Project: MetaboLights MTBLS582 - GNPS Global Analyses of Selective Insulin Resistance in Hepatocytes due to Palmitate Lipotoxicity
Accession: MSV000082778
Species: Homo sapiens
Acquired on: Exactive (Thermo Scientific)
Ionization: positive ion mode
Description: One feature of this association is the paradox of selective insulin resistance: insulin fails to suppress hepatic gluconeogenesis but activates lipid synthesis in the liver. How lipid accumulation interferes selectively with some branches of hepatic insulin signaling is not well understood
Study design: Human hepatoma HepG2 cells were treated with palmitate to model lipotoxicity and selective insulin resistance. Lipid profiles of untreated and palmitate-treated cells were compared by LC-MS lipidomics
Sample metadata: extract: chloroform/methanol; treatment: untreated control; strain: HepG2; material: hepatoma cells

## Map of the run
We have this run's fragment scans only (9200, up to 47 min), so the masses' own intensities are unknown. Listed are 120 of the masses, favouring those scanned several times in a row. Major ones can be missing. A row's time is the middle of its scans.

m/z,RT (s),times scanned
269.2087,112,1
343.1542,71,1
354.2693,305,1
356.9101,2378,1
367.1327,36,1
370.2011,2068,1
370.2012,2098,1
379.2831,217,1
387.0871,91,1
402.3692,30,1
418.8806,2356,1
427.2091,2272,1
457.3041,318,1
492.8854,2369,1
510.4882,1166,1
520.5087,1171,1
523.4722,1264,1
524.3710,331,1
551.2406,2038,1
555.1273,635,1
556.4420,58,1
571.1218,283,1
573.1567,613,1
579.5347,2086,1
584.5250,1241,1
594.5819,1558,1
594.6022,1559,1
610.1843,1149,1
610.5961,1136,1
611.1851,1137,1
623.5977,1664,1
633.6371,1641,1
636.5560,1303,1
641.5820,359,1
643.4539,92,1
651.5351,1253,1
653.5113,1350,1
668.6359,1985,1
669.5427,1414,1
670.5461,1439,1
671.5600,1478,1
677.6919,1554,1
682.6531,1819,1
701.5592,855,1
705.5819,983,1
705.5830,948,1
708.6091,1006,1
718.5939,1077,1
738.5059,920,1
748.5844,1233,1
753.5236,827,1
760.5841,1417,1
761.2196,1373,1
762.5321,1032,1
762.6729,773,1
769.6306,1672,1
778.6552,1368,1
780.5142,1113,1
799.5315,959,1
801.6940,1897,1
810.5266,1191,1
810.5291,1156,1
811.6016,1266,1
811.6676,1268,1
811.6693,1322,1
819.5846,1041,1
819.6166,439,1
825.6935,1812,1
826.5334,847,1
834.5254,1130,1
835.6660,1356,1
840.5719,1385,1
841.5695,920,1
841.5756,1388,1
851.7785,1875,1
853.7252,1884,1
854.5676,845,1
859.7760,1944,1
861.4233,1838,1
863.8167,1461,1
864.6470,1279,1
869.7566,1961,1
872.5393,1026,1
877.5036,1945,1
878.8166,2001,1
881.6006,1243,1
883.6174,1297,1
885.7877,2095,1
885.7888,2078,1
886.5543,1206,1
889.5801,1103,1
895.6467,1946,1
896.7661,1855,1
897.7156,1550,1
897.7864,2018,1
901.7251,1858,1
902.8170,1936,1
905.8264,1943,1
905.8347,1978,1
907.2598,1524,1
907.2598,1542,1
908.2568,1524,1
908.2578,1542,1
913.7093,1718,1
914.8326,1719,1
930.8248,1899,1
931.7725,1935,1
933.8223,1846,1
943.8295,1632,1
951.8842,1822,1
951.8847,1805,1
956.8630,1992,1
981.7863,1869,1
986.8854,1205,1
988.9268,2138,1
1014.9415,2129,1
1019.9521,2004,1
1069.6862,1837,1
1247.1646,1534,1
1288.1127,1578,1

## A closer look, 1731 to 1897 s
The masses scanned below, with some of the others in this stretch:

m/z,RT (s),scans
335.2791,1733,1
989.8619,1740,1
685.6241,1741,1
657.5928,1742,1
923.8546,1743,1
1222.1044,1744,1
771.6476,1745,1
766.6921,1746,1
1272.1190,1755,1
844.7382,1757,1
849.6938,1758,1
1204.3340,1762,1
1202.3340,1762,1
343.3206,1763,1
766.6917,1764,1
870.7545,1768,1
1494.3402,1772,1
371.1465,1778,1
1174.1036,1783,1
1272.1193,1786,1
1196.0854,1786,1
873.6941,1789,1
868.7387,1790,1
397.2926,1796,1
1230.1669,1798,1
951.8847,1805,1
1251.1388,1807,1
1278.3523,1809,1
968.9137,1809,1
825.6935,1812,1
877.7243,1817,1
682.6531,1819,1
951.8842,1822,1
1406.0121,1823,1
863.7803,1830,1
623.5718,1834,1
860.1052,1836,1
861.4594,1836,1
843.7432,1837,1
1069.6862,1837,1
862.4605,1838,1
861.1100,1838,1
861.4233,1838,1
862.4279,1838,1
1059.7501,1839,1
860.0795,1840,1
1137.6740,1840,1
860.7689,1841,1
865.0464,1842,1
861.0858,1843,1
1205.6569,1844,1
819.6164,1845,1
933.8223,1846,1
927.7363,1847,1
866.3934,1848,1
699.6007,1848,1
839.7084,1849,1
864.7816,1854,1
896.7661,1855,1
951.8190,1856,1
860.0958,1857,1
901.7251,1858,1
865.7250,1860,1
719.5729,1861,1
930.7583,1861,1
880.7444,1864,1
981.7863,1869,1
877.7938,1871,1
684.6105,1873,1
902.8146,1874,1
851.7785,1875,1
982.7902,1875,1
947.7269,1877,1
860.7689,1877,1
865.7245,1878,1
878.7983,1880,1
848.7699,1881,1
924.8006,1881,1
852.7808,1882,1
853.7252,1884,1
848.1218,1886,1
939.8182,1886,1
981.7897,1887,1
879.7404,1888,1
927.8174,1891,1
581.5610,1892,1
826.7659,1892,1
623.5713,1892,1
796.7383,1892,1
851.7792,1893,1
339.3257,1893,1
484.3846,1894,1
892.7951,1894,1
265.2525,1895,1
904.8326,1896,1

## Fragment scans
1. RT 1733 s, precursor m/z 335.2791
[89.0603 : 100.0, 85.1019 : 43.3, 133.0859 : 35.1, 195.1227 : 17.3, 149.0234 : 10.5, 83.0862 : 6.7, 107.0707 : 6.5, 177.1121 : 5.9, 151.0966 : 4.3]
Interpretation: Tentatively 2-[2-[2-(2-decoxyethoxy)ethoxy]ethoxy]ethanol, CCCCCCCCCCOCCOCCOCCOCCO or a related isomer (C18H38O5, [M+H]+). Class: Organooxygen compounds.
Fragment ions:
- m/z 83.0862 C6H11+
- m/z 85.1019 C6H13+
- m/z 107.0707 C4H11O3+
- m/z 151.0966 C6H15O4+ loss of C12H24O
- m/z 195.1227 C8H19O5+ loss of C10H20
Ranked candidates for C18H38O5 [M+H]+:
- 2-[2-[2-(2-decoxyethoxy)ethoxy]ethoxy]ethanol, CCCCCCCCCCOCCOCCOCCOCCO (0.33)
- 2-[2-[2-[2-(3-methylnonoxy)ethoxy]ethoxy]ethoxy]ethanol, CCCCCCC(C)CCOCCOCCOCCOCCO (0.06)
- 2-[2-[2-[2-(2-methylnonoxy)ethoxy]ethoxy]ethoxy]ethanol, CCCCCCCC(C)COCCOCCOCCOCCO (0.03)
- none of these (0.58)

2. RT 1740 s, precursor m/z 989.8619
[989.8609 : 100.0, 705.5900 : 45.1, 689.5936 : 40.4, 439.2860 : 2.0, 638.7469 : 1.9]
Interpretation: Ion formula probably C57H118N2O8P+.

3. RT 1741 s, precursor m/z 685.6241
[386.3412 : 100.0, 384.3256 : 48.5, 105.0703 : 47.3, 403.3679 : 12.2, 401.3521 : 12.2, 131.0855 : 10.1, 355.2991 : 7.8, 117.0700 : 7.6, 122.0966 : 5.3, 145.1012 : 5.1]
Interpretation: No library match. Ranked ion formulas (unconfirmed): C42H86O4P+ 0.18. By mass alone: 145.1012 C11H13+, 131.0855 C10H11+, 122.0966 C8H12N+, 117.0700 C9H9+, 105.0703 C8H9+.

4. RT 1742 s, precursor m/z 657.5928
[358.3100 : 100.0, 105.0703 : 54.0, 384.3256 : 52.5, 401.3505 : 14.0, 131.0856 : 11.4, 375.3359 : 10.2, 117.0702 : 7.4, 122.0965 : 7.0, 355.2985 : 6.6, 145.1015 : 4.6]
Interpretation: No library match. Formula: undetermined. By mass alone: 131.0856 C10H11+, 122.0965 C8H12N+, 117.0702 C9H9+, 105.0703 C8H9+.

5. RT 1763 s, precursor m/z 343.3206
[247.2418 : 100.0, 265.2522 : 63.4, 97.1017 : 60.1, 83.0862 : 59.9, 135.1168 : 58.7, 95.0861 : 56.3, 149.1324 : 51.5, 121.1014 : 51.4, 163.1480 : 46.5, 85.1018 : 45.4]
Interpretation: Ion C21H43O3+, likely [M+H]+ of C21H42O3; structure open. Class: Fatty Acyls.
Fragment ions:
- m/z 83.0862 C6H11+
- m/z 85.1018 C6H13+
- m/z 95.0861 C7H11+
- m/z 97.1017 C7H13+
- m/z 121.1014 C9H13+
- m/z 135.1168 C10H15+
- m/z 149.1324 C11H17+
- m/z 163.1480 C12H19+

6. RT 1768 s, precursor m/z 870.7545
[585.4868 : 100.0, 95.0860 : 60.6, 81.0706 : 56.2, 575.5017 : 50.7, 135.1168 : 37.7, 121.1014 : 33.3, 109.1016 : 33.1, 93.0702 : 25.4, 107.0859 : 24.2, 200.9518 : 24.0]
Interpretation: Composition C55H100NO6+; not identified further. Class: Glycerolipids.
Fragment ions:
- m/z 81.0706 C6H9+
- m/z 93.0702 C7H9+
- m/z 95.0860 C7H11+
- m/z 107.0859 C8H11+
- m/z 109.1016 C8H13+
- m/z 121.1014 C9H13+
- m/z 135.1168 C10H15+

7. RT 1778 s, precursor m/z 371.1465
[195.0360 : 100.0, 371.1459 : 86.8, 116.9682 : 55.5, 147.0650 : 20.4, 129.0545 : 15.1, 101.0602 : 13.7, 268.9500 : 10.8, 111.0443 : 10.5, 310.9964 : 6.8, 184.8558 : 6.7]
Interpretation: Likely metal adduct ion.

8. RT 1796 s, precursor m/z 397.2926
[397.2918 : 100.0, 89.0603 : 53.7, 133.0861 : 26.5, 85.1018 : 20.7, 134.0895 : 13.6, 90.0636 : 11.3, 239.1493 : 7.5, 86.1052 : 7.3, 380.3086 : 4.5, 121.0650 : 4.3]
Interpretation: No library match. Formula: undetermined. By mass alone: 133.0861 C6H13O3+, 121.0650 C8H9O+, 89.0603 C4H9O2+, 85.1018 C6H13+.

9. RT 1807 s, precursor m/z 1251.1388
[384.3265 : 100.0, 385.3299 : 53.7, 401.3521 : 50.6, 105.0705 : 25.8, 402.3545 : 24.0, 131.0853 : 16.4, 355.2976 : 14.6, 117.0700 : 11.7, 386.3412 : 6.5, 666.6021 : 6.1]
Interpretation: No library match. Formula: undetermined. By mass alone: 117.0700 C9H9+, 105.0705 C8H9+.

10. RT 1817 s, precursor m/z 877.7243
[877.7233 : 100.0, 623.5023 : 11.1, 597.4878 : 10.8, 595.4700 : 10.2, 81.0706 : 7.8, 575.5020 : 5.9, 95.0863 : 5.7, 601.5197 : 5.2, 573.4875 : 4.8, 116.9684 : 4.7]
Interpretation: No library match. Formula: undetermined. By mass alone: 95.0863 C7H11+, 81.0706 C6H9+.

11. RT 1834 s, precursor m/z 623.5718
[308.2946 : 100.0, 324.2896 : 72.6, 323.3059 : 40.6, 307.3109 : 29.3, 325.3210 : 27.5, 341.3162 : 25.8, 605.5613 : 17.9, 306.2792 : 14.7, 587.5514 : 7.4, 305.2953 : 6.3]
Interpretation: Ion C38H75N2O4+, likely [M+H]+ of C38H74N2O4; structure open.

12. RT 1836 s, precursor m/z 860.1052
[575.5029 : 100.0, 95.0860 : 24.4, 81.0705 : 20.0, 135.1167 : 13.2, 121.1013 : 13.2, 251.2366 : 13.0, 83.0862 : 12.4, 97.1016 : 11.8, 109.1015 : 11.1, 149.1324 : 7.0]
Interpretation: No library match. Formula: undetermined. By mass alone: 121.1013 C9H13+, 109.1015 C8H13+, 97.1016 C7H13+, 95.0860 C7H11+, 83.0862 C6H11+, 81.0705 C6H9+.

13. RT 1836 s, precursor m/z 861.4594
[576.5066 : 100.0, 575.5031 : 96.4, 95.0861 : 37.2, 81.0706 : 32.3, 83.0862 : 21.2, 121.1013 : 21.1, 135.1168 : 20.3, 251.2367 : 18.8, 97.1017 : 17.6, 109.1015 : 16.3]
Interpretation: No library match. Formula: undetermined. By mass alone: 121.1013 C9H13+, 109.1015 C8H13+, 97.1017 C7H13+, 95.0861 C7H11+, 83.0862 C6H11+, 81.0706 C6H9+.

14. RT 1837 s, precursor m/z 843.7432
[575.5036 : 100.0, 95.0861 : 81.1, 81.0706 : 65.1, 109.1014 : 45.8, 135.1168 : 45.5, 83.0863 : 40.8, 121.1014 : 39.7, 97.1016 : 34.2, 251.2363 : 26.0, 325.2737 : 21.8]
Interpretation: Composition C54H99O6+; not identified further.
Fragment ions:
- m/z 81.0706 C6H9+
- m/z 83.0863 C6H11+
- m/z 95.0861 C7H11+
- m/z 97.1016 C7H13+
- m/z 109.1014 C8H13+
- m/z 121.1014 C9H13+
- m/z 135.1168 C10H15+

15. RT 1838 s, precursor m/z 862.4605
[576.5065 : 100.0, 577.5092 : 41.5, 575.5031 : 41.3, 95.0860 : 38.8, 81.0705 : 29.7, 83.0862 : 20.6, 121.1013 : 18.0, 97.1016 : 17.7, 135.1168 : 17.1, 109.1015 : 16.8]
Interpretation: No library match. Formula: undetermined. By mass alone: 121.1013 C9H13+, 109.1015 C8H13+, 97.1016 C7H13+, 95.0860 C7H11+, 83.0862 C6H11+, 81.0705 C6H9+.

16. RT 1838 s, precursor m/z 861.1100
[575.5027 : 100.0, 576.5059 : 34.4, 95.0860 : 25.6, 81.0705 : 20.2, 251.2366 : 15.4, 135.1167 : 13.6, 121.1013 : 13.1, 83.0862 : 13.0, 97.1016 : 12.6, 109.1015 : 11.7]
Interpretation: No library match. Formula: undetermined. By mass alone: 121.1013 C9H13+, 109.1015 C8H13+, 97.1016 C7H13+, 95.0860 C7H11+, 83.0862 C6H11+, 81.0705 C6H9+.

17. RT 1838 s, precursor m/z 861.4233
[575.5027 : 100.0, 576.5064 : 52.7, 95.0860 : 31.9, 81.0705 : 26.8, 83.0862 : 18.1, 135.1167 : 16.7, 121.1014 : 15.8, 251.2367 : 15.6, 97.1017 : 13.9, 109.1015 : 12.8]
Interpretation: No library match. Formula: undetermined. By mass alone: 121.1014 C9H13+, 109.1015 C8H13+, 97.1017 C7H13+, 95.0860 C7H11+, 83.0862 C6H11+, 81.0705 C6H9+.

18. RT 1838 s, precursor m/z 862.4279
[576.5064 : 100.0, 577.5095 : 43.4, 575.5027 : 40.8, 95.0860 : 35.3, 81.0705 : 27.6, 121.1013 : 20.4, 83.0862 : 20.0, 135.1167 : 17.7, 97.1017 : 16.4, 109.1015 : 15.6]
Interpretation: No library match. Formula: undetermined. By mass alone: 121.1013 C9H13+, 109.1015 C8H13+, 97.1017 C7H13+, 95.0860 C7H11+, 83.0862 C6H11+, 81.0705 C6H9+.

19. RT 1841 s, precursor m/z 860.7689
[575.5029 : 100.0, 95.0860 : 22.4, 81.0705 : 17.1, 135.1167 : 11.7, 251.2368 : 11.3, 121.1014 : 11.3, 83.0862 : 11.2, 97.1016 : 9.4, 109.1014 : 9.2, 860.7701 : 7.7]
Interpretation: triacylglycerol; TG 51:3; C54H98O6; [M+NH4]+.
Fragment ions:
- m/z 81.0705 C6H9+
- m/z 83.0862 C6H11+
- m/z 95.0860 C7H11+
- m/z 97.1016 C7H13+
- m/z 109.1014 C8H13+
- m/z 121.1014 C9H13+
- m/z 135.1167 C10H15+
- m/z 860.7701 precursor

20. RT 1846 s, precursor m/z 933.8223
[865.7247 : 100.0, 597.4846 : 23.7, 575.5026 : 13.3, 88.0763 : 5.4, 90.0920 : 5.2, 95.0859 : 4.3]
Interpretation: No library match. Formula: undetermined. By mass alone: 90.0920 C4H12NO+, 88.0763 C4H10NO+.

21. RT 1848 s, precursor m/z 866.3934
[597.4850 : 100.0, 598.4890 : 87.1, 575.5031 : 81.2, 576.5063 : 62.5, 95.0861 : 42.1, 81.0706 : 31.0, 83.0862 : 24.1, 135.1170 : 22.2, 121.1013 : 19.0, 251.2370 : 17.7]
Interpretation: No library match. Formula: undetermined. By mass alone: 135.1170 C10H15+, 121.1013 C9H13+, 95.0861 C7H11+, 83.0862 C6H11+, 81.0706 C6H9+.

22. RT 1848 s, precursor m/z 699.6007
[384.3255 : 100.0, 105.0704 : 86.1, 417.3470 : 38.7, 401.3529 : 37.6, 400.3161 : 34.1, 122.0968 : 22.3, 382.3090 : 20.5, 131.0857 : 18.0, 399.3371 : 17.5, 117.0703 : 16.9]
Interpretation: Ion formula probably C44H79N2O4+.
Fragment ions:
- m/z 105.0704 C8H9+
- m/z 117.0703 C9H9+
- m/z 122.0968 C8H12N+
- m/z 131.0857 C10H11+
- m/z 401.3529 C26H45N2O+
Ranked candidates for C44H78N2O4 [M+H]+:
- CCCCCCC(O)CC=CCCCCCCCC(=O)NCc1cccc(CNC(=O)CCCCCCCCCCC(O)CCCCCC)c1 (in silico) (0.15)
- none of these (0.85)

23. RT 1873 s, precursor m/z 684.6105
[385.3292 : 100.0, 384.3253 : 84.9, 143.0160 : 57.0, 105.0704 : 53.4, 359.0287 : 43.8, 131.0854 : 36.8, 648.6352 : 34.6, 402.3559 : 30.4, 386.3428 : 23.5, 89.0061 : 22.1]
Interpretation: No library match. Formula: undetermined. Mass differences fit HCl to 648.6352. By mass alone: 105.0704 C8H9+.

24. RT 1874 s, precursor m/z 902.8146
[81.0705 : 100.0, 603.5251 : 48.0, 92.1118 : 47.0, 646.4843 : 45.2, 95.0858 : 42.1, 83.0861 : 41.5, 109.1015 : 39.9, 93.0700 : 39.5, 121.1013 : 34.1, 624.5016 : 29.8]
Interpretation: Composition C57H108NO6+; not identified further. A better scan would help confirm this.
Fragment ions:
- m/z 81.0705 C6H9+
- m/z 83.0861 C6H11+
- m/z 93.0700 C7H9+
- m/z 95.0858 C7H11+
- m/z 109.1015 C8H13+
- m/z 121.1013 C9H13+
- m/z 603.5251 C38H69NO4+•

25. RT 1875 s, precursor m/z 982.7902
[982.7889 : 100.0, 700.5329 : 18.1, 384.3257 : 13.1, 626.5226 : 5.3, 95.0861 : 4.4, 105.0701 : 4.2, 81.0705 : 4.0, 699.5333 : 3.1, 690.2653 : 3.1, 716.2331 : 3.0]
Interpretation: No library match. Formula: undetermined. By mass alone: 105.0701 C8H9+, 95.0861 C7H11+, 81.0705 C6H9+.

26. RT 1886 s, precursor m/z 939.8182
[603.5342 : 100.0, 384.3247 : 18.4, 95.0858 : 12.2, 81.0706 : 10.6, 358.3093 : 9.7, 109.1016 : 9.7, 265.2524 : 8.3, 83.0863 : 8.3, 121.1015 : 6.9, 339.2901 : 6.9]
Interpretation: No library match. Formula: undetermined. By mass alone: 121.1015 C9H13+, 109.1016 C8H13+, 95.0858 C7H11+, 83.0863 C6H11+, 81.0706 C6H9+.

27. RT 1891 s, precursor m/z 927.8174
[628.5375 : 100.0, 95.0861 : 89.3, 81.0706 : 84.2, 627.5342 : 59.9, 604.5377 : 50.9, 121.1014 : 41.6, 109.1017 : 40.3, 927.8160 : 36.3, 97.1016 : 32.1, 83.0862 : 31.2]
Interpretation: Composition C59H108NO6+; not identified further. Class: Glycerolipids. The selected precursor is its M+1 isotope peak.

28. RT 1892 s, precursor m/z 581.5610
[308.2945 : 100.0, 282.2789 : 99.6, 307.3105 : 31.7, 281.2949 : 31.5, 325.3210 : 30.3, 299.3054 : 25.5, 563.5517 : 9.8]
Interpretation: Ion C36H73N2O3+, likely [M+H]+ of C36H72N2O3; structure open.

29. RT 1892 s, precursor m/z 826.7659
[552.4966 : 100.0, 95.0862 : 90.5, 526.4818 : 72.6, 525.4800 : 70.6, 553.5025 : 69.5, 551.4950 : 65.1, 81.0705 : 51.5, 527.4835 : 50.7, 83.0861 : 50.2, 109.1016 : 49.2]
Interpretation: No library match. Formula: undetermined. By mass alone: 109.1016 C8H13+, 95.0862 C7H11+, 83.0861 C6H11+, 81.0705 C6H9+.

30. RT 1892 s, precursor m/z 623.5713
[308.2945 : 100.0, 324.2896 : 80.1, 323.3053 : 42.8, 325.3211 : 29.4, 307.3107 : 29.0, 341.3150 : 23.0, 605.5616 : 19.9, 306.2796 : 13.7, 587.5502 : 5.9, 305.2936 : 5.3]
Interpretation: Ion C38H75N2O4+, likely [M+H]+ of C38H74N2O4; structure open.

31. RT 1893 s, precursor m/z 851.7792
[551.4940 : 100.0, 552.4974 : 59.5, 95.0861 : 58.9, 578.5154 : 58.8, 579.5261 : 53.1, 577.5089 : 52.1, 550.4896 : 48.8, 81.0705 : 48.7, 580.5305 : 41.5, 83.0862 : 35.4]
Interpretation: Ion formula probably C52H103N2O6+. Another ion of the same compound would help confirm this.
Fragment ions:
- m/z 81.0705 C6H9+
- m/z 83.0862 C6H11+
- m/z 95.0861 C7H11+
- m/z 577.5089 C36H67NO4+•
- m/z 578.5154 C36H68NO4+
- m/z 580.5305 C36H70NO4+

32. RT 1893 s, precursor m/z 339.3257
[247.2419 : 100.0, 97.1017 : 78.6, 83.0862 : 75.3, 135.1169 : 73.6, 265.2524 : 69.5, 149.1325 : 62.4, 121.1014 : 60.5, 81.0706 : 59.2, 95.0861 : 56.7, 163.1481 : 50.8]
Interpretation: Composition C22H43O2+; not identified further. Class: Fatty Acyls.
Fragment ions:
- m/z 81.0706 C6H9+
- m/z 83.0862 C6H11+
- m/z 95.0861 C7H11+
- m/z 97.1017 C7H13+
- m/z 121.1014 C9H13+
- m/z 135.1169 C10H15+
- m/z 149.1325 C11H17+
- m/z 163.1481 C12H19+

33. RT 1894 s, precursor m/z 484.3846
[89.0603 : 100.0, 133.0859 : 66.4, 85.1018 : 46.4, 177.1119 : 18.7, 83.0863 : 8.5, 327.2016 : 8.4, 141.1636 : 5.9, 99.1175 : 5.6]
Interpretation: Tentatively CCCCCCCCCCOCCOCCOCCOCCOCCOCCOCCO or a related isomer (C24H50O8, [M+NH4]+). Class: Organooxygen compounds.
Fragment ions:
- m/z 83.0863 C6H11+
- m/z 85.1018 C6H13+
- m/z 89.0603 C4H9O2+
- m/z 99.1175 C7H15+
- m/z 133.0859 C6H13O3+
- m/z 141.1636 C10H21+
- m/z 177.1119 C8H17O4+
- m/z 327.2016 C14H31O8+ loss of C10H23N

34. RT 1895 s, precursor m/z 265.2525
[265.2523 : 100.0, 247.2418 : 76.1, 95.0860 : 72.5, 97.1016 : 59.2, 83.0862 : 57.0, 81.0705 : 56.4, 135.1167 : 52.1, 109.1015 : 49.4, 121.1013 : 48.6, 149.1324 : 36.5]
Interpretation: Composition C18H33O+; not identified further. Class: Fatty Acyls.
Fragment ions:
- m/z 81.0705 C6H9+ loss of C12H24O
- m/z 83.0862 C6H11+ loss of C12H22O
- m/z 95.0860 C7H11+ loss of C11H22O
- m/z 97.1016 C7H13+ loss of C11H20O
- m/z 109.1015 C8H13+ loss of C10H20O
- m/z 121.1013 C9H13+ loss of C9H20O
- m/z 135.1167 C10H15+ loss of C8H18O
- m/z 149.1324 C11H17+ loss of C7H16O
- m/z 265.2523 precursor

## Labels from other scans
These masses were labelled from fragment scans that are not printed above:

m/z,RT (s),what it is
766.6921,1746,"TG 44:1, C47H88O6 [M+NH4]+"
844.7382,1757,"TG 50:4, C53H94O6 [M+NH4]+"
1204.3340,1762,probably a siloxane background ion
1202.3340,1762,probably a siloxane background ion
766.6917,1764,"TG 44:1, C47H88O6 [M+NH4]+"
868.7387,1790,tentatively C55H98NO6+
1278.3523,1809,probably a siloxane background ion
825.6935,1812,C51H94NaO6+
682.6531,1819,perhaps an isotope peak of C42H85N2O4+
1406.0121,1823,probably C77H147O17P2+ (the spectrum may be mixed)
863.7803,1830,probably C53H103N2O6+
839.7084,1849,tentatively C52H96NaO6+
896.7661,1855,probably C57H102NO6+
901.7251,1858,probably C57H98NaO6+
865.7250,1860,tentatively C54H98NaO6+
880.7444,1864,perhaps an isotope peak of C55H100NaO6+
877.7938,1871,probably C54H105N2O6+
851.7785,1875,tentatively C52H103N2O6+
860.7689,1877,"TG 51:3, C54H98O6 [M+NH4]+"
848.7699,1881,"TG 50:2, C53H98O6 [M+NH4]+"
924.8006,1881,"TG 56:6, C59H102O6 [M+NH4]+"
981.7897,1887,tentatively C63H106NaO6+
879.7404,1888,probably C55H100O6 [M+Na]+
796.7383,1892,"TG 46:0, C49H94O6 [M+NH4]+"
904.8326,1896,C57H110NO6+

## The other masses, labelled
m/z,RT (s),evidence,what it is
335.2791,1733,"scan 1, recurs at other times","tentatively 2-[2-[2-(2-decoxyethoxy)ethoxy]ethoxy]ethanol or an isomer, C18H38O5 [M+H]+, usually a lab contaminant (perhaps background, or a peak's tail)"
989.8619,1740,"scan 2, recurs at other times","tentatively C57H118N2O8P+ (perhaps background, or a peak's tail)"
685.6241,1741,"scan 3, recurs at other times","not assigned (perhaps background, or a peak's tail)"
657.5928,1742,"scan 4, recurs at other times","not assigned (perhaps background, or a peak's tail)"
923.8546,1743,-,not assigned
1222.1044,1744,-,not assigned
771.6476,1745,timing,probably [M+Na]+ of the molecule that gives 766.6921 (TG 44:1)
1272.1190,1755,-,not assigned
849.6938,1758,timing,probably [M+Na]+ of the molecule that gives 844.7382 (TG 50:4)
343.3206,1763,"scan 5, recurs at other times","probably C21H42O3 [M+H]+ (perhaps background, or a peak's tail)"
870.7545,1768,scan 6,C55H100NO6+
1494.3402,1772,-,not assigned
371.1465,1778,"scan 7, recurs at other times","probably a metal adduct ion (perhaps background, or a peak's tail)"
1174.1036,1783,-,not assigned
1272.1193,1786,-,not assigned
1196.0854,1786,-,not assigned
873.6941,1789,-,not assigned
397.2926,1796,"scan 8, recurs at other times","not assigned (perhaps background, or a peak's tail)"
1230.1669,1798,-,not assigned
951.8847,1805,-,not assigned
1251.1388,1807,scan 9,not assigned
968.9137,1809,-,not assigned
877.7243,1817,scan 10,not assigned
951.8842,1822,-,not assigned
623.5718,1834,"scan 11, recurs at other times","probably C38H74N2O4 [M+H]+ (perhaps background, or a peak's tail)"
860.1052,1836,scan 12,not assigned
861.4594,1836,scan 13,not assigned
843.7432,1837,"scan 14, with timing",probably [M+H]+ of the molecule that gives 860.7689 (TG 51:3)
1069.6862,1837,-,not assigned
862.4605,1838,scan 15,not assigned
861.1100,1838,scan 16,not assigned
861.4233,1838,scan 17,not assigned
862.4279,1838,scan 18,not assigned
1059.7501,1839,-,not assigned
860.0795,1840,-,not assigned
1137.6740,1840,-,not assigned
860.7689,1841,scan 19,"TG 51:3, C54H98O6 [M+NH4]+"
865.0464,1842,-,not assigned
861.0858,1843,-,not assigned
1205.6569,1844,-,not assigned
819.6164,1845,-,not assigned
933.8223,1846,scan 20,not assigned
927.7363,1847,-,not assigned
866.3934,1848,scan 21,not assigned
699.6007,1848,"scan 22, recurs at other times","tentatively C44H79N2O4+ (perhaps background, or a peak's tail)"
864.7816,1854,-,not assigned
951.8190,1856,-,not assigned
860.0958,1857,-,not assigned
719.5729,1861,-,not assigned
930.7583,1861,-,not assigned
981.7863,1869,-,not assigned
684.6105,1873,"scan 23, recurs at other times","not assigned (perhaps background, or a peak's tail)"
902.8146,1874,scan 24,probably C57H108NO6+
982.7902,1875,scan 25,not assigned
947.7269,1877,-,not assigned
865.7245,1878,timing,probably [M+Na]+ of the molecule that gives 860.7689 (TG 51:3)
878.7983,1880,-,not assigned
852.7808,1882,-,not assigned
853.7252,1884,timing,probably [M+Na]+ of the molecule that gives 848.7699 (TG 50:2)
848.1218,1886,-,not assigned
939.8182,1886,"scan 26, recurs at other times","not assigned (perhaps background, or a peak's tail)"
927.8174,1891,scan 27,perhaps an isotope peak of C59H108NO6+
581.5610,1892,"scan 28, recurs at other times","probably C36H72N2O3 [M+H]+ (perhaps background, or a peak's tail)"
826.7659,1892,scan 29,not assigned
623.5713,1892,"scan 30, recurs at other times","probably C38H74N2O4 [M+H]+ (perhaps background, or a peak's tail)"
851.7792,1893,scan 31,tentatively C52H103N2O6+
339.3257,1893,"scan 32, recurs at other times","C22H43O2+ (perhaps background, or a peak's tail)"
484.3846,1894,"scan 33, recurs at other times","tentatively CCCCCCCCCCOCCOCCOCCOCCOCCOCCOCCO or an isomer, C24H50O8 [M+NH4]+, usually a lab contaminant (perhaps background, or a peak's tail)"
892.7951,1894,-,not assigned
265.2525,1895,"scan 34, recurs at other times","C18H33O+ (perhaps background, or a peak's tail)"

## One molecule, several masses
- At 1746 s, 2 masses probably come from one molecule, TG 44:1 (C47H88O6): 766.6921 [M+NH4]+ and 771.6476 [M+Na]+.
- At 1757 s, 2 masses probably come from one molecule, TG 50:4 (C53H94O6): 844.7382 [M+NH4]+ and 849.6938 [M+Na]+.
- At 1841 s, 2 masses probably come from one molecule, TG 51:3 (C54H98O6): 860.7689 [M+NH4]+ and 843.7432 [M+H]+.
- At 1877 s, 2 masses probably come from one molecule, TG 51:3 (C54H98O6): 860.7689 [M+NH4]+ and 865.7245 [M+Na]+.
- At 1881 s, 2 masses probably come from one molecule, TG 50:2 (C53H98O6): 848.7699 [M+NH4]+ and 853.7252 [M+Na]+.